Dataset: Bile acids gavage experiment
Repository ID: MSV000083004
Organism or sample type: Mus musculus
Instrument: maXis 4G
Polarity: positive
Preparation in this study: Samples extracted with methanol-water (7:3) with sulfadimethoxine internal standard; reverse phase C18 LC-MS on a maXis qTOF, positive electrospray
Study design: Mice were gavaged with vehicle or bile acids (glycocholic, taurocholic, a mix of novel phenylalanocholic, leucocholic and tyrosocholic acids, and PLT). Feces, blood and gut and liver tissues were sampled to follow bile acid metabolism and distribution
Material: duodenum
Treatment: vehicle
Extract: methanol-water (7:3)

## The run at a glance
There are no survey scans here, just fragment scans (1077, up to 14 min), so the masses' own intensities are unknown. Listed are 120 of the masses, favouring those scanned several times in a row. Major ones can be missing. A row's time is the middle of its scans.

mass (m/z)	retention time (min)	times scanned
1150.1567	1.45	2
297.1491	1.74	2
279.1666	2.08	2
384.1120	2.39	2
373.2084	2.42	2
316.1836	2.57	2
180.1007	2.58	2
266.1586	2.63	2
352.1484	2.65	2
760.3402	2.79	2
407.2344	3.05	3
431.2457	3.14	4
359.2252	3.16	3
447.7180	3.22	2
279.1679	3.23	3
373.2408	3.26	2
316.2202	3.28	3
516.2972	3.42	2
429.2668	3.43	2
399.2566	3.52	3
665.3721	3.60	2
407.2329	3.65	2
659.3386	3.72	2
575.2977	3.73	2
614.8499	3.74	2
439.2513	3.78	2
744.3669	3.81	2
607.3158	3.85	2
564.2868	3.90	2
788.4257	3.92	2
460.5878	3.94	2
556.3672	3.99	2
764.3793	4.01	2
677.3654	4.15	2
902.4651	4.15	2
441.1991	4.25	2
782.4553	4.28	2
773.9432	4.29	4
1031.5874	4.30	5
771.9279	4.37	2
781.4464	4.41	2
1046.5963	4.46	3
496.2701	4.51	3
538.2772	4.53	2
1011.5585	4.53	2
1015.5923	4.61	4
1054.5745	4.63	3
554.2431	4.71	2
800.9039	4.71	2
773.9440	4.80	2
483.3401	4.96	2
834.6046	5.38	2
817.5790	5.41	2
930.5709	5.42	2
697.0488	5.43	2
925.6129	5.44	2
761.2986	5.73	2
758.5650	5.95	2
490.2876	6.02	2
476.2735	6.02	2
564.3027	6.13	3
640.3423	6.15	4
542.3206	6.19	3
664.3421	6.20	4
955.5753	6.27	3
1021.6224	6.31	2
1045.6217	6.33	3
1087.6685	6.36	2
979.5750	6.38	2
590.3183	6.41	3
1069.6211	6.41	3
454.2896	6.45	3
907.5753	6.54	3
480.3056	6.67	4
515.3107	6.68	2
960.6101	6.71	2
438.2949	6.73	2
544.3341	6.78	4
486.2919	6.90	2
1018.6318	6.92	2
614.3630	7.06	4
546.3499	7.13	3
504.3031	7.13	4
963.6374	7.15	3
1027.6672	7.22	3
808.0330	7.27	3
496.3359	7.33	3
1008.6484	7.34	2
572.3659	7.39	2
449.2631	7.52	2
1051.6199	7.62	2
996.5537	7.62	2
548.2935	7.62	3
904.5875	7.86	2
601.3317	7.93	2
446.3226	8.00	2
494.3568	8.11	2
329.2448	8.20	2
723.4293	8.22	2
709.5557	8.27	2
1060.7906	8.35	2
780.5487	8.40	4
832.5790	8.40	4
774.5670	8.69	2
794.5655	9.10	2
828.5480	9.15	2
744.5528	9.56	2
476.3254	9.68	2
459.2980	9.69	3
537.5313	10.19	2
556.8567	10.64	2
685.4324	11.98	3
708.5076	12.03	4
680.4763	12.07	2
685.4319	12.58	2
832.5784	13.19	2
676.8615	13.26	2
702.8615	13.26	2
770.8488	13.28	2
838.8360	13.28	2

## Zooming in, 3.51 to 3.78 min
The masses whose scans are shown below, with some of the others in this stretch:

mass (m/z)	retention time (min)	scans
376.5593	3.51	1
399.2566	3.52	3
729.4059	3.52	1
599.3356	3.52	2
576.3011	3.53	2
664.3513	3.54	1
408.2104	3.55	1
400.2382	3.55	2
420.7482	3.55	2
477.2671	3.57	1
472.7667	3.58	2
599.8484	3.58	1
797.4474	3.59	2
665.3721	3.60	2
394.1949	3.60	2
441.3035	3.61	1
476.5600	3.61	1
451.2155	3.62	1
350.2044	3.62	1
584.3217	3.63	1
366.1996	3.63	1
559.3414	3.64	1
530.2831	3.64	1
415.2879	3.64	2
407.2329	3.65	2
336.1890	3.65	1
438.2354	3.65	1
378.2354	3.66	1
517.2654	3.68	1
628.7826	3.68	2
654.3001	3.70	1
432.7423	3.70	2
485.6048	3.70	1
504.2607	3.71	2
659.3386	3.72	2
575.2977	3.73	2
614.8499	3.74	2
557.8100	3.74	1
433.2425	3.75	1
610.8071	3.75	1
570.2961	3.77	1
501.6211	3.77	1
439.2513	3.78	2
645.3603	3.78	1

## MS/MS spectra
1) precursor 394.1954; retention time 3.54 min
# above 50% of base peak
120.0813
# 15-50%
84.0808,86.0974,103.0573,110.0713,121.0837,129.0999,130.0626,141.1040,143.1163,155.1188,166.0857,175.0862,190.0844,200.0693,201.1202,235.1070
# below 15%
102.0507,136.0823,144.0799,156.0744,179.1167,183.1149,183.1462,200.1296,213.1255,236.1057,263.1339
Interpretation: Likely formula C19H27N3O6 ([M+H]+, ion C19H28N3O6+). (p = 0.80).
Candidates for C19H27N3O6 [M+H]+, with the chance of each:
Asp-Leu-Phe, CC(C)CC(NC(=O)C(N)CC(=O)O)C(=O)NC(Cc1ccccc1)C(=O)O: 0.16
Asp-Ile-Phe, CCC(C)C(NC(=O)C(N)CC(=O)O)C(=O)NC(Cc1ccccc1)C(=O)O: 0.11
Asp-Phe-Leu, CC(C)CC(NC(=O)C(Cc1ccccc1)NC(=O)C(N)CC(=O)O)C(=O)O: 0.07
Leu-Asp-Phe, CC(C)CC(N)C(=O)NC(CC(=O)O)C(=O)NC(Cc1ccccc1)C(=O)O: 0.06
not listed: 0.60
Fragment ions:
236.1057: C13H16O4+•
200.1296: C10H18NO3+
200.0693: C9H12O5+•
175.0862: C10H11N2O+
166.0857: C9H12NO2+
155.1188: C8H15N2O+
120.0813: C8H10N+
110.0713: C5H8N3+
86.0974: C5H12N+
84.0808: C5H10N+

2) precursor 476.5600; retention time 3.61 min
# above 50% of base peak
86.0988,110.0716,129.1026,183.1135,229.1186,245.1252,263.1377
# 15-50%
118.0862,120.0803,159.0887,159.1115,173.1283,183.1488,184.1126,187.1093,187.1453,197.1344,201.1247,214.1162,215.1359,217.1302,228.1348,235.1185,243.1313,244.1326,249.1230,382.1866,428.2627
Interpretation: Low-mass fragments fit 129.1026 C6H13N2O+, 118.0862 C5H12NO2+, 110.0716 C5H8N3+. Possible markers: 110.0716 (histidine immonium). No confident formula. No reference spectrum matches.

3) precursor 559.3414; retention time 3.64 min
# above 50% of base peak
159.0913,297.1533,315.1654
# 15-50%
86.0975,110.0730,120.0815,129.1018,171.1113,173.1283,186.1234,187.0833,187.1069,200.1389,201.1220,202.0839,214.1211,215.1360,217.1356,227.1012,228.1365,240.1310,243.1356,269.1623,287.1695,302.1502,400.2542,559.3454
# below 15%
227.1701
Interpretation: Likely formula C25H46N6O8 ([M+H]+, ion C25H47N6O8+). A better scan would help confirm this. (p = 0.89).
Fragment ions:
559.3454: C25H47N6O8+ (precursor)
302.1502: C16H20N3O3+
297.1533: C8H21N6O6+
269.1623: C12H21N4O3+
240.1310: C6H18N5O5+
187.0833: C6H11N4O3+
186.1234: C8H16N3O2+
173.1283: C8H17N2O2+
159.0913: C10H11N2+
129.1018: C6H13N2O+
120.0815: C8H10N+
86.0975: C5H12N+

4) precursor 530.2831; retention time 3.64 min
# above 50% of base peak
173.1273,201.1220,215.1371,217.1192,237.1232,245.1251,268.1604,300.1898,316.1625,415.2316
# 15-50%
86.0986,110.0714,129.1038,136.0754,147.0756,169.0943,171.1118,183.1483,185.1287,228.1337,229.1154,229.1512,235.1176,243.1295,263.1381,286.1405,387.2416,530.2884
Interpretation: Low-mass fragments fit 110.0714 C5H8N3+. Possible markers: 110.0714 (histidine immonium). No confident formula. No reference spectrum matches.

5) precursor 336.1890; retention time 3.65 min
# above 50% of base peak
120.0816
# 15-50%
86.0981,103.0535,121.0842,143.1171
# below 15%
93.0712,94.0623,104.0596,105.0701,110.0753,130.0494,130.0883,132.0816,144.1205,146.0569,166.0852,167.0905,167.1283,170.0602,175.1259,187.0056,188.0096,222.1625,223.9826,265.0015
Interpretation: Likely formula C17H25N3O4 ([M+H]+, ion C17H26N3O4+). (p = 0.75).
Candidates for C17H25N3O4 [M+H]+, with the chance of each:
Gly-Leu-Phe, CC(C)CC(NC(=O)CN)C(=O)NC(Cc1ccccc1)C(=O)O: 0.34
Leu-Gly-Phe, CC(C)CC(N)C(=O)NCC(=O)NC(Cc1ccccc1)C(=O)O: 0.09
Val-Ala-Phe, CC(NC(=O)C(N)C(C)C)C(=O)NC(Cc1ccccc1)C(=O)O: 0.05
Phe-Gly-Ile, CCC(C)C(NC(=O)CNC(=O)C(N)Cc1ccccc1)C(=O)O: 0.04
not listed: 0.48
Fragment ions:
170.0602: C11H8NO+
146.0569: C4H8N3O3+
132.0816: C9H10N+
130.0494: C5H8NO3+
120.0816: C8H10N+
105.0701: C8H9+
103.0535: C8H7+

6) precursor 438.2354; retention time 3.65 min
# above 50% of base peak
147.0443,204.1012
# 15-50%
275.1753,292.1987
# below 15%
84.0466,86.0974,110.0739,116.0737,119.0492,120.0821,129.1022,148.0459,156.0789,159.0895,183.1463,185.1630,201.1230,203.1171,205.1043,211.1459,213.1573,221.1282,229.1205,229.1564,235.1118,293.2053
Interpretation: Ion formula probably C25H32N3O4+. A better scan would help confirm this.

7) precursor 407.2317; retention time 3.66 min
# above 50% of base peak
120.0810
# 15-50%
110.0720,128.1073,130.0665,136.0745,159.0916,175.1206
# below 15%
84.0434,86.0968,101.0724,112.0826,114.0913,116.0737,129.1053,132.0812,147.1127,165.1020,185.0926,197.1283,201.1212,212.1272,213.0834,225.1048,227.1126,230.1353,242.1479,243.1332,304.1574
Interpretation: Low-mass fragments fit 159.0916 C10H11N2+, 147.1127 C6H15N2O2+, 132.0812 C9H10N+, 128.1073 C7H14NO+, 120.0810 C8H10N+, 86.0968 C5H12N+. Possible markers: 159.0916 (tryptophan immonium), 120.0810 (phenylalanine immonium). No confident formula. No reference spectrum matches.

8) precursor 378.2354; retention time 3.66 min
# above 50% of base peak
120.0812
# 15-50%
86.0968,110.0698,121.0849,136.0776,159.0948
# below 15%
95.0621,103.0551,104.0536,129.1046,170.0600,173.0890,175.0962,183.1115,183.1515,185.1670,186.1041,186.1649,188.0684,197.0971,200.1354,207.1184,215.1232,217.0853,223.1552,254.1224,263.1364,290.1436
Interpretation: Likely formula C20H31N3O4 ([M+H]+, ion C20H32N3O4+). (p = 0.86).
Candidates for C20H31N3O4 [M+H]+, with the chance of each:
Phe-Val-Ile, CCC(C)C(NC(=O)C(NC(=O)C(N)Cc1ccccc1)C(C)C)C(=O)O: 0.09
Phe-Leu-Val, CC(C)CC(NC(=O)C(N)Cc1ccccc1)C(=O)NC(C(=O)O)C(C)C: 0.06
Phe-Ile-Val, CCC(C)C(NC(=O)C(N)Cc1ccccc1)C(=O)NC(C(=O)O)C(C)C: 0.04
not listed: 0.81
Fragment ions:
197.0971: C14H13O+
175.0962: C8H15O4+
170.0600: C11H8NO+
120.0812: C8H10N+
103.0551: C8H7+
86.0968: C5H12N+

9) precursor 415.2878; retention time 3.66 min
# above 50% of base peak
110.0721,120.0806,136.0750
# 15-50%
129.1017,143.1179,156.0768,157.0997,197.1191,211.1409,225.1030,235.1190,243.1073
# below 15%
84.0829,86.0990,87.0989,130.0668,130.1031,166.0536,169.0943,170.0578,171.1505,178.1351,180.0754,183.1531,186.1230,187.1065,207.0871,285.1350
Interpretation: Likely formula C20H38N4O5 ([M+H]+, ion C20H39N4O5+). A better scan would help confirm this. (p = 0.82).
Fragment ions:
225.1030: C14H13N2O+
211.1409: C6H19N4O4+
178.1351: C10H16N3+
171.1505: C9H19N2O+
170.0578: C8H10O4+•
166.0536: C11H6N2+•
156.0768: C6H10N3O2+
143.1179: C7H15N2O+
129.1017: C6H13N2O+
120.0806: C8H10N+
110.0721: C5H8N3+

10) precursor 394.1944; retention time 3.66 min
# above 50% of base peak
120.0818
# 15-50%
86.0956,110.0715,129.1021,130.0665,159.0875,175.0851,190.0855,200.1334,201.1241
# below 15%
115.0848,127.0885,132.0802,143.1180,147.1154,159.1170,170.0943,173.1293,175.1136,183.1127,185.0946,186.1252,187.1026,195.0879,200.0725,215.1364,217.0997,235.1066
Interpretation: Likely formula C19H27N3O6 ([M+H]+, ion C19H28N3O6+). (p = 0.82).
Candidates for C19H27N3O6 [M+H]+, with the chance of each:
Asp-Phe-Leu, CC(C)CC(NC(=O)C(Cc1ccccc1)NC(=O)C(N)CC(=O)O)C(=O)O: 0.16
Asp-Leu-Phe, CC(C)CC(NC(=O)C(N)CC(=O)O)C(=O)NC(Cc1ccccc1)C(=O)O: 0.09
Phe-Asp-Leu, CC(C)CC(NC(=O)C(CC(=O)O)NC(=O)C(N)Cc1ccccc1)C(=O)O: 0.05
Leu-Phe-Asp, CC(C)CC(N)C(=O)NC(Cc1ccccc1)C(=O)NC(CC(=O)O)C(=O)O: 0.05
not listed: 0.65
Fragment ions:
201.1241: C9H17N2O3+
183.1127: C9H15N2O2+
173.1293: C8H17N2O2+
159.1170: C12H15+
143.1180: C7H15N2O+
132.0802: C9H10N+
129.1021: C6H13N2O+
120.0818: C8H10N+
110.0715: C5H8N3+

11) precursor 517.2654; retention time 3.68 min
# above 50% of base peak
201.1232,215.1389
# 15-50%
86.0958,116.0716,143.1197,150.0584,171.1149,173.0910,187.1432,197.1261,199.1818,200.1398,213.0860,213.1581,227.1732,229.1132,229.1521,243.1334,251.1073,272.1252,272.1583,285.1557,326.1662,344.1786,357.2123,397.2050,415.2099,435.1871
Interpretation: No confident formula. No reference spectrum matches.

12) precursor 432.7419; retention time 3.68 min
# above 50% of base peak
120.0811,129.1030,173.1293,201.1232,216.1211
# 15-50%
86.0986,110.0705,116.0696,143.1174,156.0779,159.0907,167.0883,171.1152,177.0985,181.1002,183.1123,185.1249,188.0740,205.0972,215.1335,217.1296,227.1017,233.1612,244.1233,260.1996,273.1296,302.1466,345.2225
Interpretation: Low-mass fragments fit 129.1030 C6H13N2O+, 120.0811 C8H10N+. Possible markers: 120.0811 (phenylalanine immonium). No confident formula. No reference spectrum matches.

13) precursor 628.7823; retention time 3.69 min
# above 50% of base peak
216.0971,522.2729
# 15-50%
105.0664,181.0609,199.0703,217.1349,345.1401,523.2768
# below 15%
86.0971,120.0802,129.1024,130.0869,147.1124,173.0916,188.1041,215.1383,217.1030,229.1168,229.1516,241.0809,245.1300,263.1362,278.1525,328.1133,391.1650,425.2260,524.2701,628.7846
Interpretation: Low-mass fragments fit 130.0869 C6H12NO2+, 129.1024 C6H13N2O+, 105.0664 C3H9N2O2+, 86.0971 C5H12N+. No confident formula. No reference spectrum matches.

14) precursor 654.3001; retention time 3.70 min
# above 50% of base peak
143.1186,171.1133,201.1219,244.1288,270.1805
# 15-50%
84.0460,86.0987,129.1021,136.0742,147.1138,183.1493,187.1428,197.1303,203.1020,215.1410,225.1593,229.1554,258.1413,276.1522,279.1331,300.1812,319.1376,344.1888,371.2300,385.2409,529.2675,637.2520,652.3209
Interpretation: Low-mass fragments fit 171.1133 C8H15N2O2+, 143.1186 C7H15N2O+. No confident formula. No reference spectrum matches.

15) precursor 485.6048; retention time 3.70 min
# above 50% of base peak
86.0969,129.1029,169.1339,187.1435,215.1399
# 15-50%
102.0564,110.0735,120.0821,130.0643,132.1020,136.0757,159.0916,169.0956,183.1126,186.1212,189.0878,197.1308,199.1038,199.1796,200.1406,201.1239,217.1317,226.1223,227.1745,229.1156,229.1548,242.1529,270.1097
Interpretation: Low-mass fragments fit 169.1339 C9H17N2O+, 159.0916 C10H11N2+, 129.1029 C6H13N2O+, 86.0969 C5H12N+. Possible markers: 159.0916 (tryptophan immonium), 86.0969 (leucine or isoleucine immonium). No confident formula. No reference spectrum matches.

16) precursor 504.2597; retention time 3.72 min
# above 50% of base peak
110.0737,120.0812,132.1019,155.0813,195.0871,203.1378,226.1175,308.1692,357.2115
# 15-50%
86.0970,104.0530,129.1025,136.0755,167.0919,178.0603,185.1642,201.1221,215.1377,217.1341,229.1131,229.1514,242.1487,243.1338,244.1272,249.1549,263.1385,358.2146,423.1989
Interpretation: Low-mass fragments fit 167.0919 C6H15O5+, 129.1025 C6H13N2O+, 120.0812 C8H10N+, 86.0970 C5H12N+. Possible markers: 120.0812 (phenylalanine immonium), 86.0970 (leucine or isoleucine immonium). No confident formula. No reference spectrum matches.

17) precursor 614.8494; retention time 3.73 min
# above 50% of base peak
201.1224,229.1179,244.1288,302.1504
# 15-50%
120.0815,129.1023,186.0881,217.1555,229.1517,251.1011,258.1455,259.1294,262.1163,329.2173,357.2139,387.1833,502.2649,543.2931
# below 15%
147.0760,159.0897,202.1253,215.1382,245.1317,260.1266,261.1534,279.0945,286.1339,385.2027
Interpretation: Low-mass fragments fit 129.1023 C6H13N2O+, 120.0815 C8H10N+. Possible markers: 120.0815 (phenylalanine immonium). No confident formula. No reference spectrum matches.

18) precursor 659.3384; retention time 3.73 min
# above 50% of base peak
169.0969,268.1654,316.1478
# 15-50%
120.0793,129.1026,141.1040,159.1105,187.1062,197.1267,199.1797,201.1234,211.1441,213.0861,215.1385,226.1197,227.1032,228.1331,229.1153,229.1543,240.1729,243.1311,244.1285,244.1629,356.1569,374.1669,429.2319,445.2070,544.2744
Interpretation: Ion formula probably C32H47N6O9+. A better scan would help confirm this. (p = 0.63).
Candidates for C32H46N6O9 [M+H]+, with the chance of each:
CC(NC(=O)C1CCCN1C(=O)C(Cc1ccccc1)NC(=O)C(N)CCC(=O)O)C(=O)NC(C(=O)N1CCCC1C(=O)O)C(C)C (in silico): 0.12
not listed: 0.88
Fragment ions:
429.2319: C14H33N6O9+
374.1669: C14H24N5O7+
356.1569: C14H22N5O6+
316.1478: C8H22N5O8+
268.1654: C13H22N3O3+
244.1285: C8H16N6O3+•
243.1311: C6H19N4O6+
229.1153: C5H17N4O6+
228.1331: C8H16N6O2+•
227.1032: C10H15N2O4+
226.1197: C10H16N3O3+
213.0861: C7H11N5O3+•
211.1441: C11H19N2O2+
201.1234: C9H17N2O3+
197.1267: C8H15N5O+•
169.0969: C8H13N2O2+
129.1026: C6H13N2O+

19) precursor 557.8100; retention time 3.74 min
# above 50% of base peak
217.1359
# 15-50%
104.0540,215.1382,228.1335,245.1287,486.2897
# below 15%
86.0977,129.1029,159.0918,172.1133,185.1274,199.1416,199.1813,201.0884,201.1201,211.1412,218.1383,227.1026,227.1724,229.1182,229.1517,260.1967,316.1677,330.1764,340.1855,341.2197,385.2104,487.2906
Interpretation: Low-mass fragments fit 159.0918 C10H11N2+, 129.1029 C6H13N2O+. No confident formula. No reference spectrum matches.

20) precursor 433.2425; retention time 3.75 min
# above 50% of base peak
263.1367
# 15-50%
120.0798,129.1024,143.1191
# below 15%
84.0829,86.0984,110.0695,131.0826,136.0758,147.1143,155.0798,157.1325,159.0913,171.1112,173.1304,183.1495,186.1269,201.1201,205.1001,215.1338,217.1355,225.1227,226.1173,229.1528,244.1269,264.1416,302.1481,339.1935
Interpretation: Ion formula probably C22H33N4O5+. (p = 0.55).
Candidates for C22H32N4O5 [M+H]+, with the chance of each:
CC(N)C(=O)NC(C(=O)N1CCCC1C(=O)NC(Cc1ccccc1)C(=O)O)C(C)C: 0.20
not listed: 0.80
Fragment ions:
339.1935: C17H27N2O5+ loss of C5H6N2
263.1367: C9H19N4O5+
183.1495: C10H19N2O+
159.0913: C10H11N2+
143.1191: C7H15N2O+
136.0758: C8H10NO+
131.0826: C5H11N2O2+
129.1024: C6H13N2O+

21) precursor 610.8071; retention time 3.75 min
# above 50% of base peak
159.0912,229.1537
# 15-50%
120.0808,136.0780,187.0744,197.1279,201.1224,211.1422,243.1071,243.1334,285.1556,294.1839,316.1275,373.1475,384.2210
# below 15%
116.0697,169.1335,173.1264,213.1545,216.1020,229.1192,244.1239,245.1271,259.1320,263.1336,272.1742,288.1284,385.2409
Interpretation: Low-mass fragments fit 120.0808 C8H10N+. Possible markers: 120.0808 (phenylalanine immonium). No confident formula. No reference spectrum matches.

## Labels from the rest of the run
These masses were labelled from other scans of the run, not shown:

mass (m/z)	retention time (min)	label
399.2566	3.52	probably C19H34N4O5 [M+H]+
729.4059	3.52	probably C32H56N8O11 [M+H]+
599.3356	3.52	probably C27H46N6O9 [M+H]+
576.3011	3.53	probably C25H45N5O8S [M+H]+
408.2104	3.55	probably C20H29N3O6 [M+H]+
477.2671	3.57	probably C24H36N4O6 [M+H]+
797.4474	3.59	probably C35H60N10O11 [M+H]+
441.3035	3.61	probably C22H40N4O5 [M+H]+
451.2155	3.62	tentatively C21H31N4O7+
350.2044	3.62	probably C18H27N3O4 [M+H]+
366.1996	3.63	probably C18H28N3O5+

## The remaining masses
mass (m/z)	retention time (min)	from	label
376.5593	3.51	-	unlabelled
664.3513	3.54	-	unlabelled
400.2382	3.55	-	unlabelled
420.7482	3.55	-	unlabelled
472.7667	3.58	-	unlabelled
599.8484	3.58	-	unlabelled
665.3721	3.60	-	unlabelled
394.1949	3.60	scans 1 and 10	probably C19H27N3O6 [M+H]+
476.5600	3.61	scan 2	unlabelled
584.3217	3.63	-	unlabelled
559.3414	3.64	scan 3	probably C25H46N6O8 [M+H]+
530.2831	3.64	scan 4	unlabelled
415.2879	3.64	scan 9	probably C20H38N4O5 [M+H]+
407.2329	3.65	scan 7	unlabelled
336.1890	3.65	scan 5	probably C17H25N3O4 [M+H]+
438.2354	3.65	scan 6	tentatively C25H32N3O4+
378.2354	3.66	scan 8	probably C20H31N3O4 [M+H]+
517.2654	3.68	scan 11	unlabelled
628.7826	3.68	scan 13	unlabelled
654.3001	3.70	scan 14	unlabelled
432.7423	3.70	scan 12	unlabelled
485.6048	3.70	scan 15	unlabelled
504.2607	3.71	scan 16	unlabelled
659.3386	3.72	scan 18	tentatively C32H47N6O9+
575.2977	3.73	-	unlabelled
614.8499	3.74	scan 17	unlabelled
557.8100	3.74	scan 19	unlabelled
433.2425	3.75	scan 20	tentatively C22H33N4O5+
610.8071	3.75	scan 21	unlabelled
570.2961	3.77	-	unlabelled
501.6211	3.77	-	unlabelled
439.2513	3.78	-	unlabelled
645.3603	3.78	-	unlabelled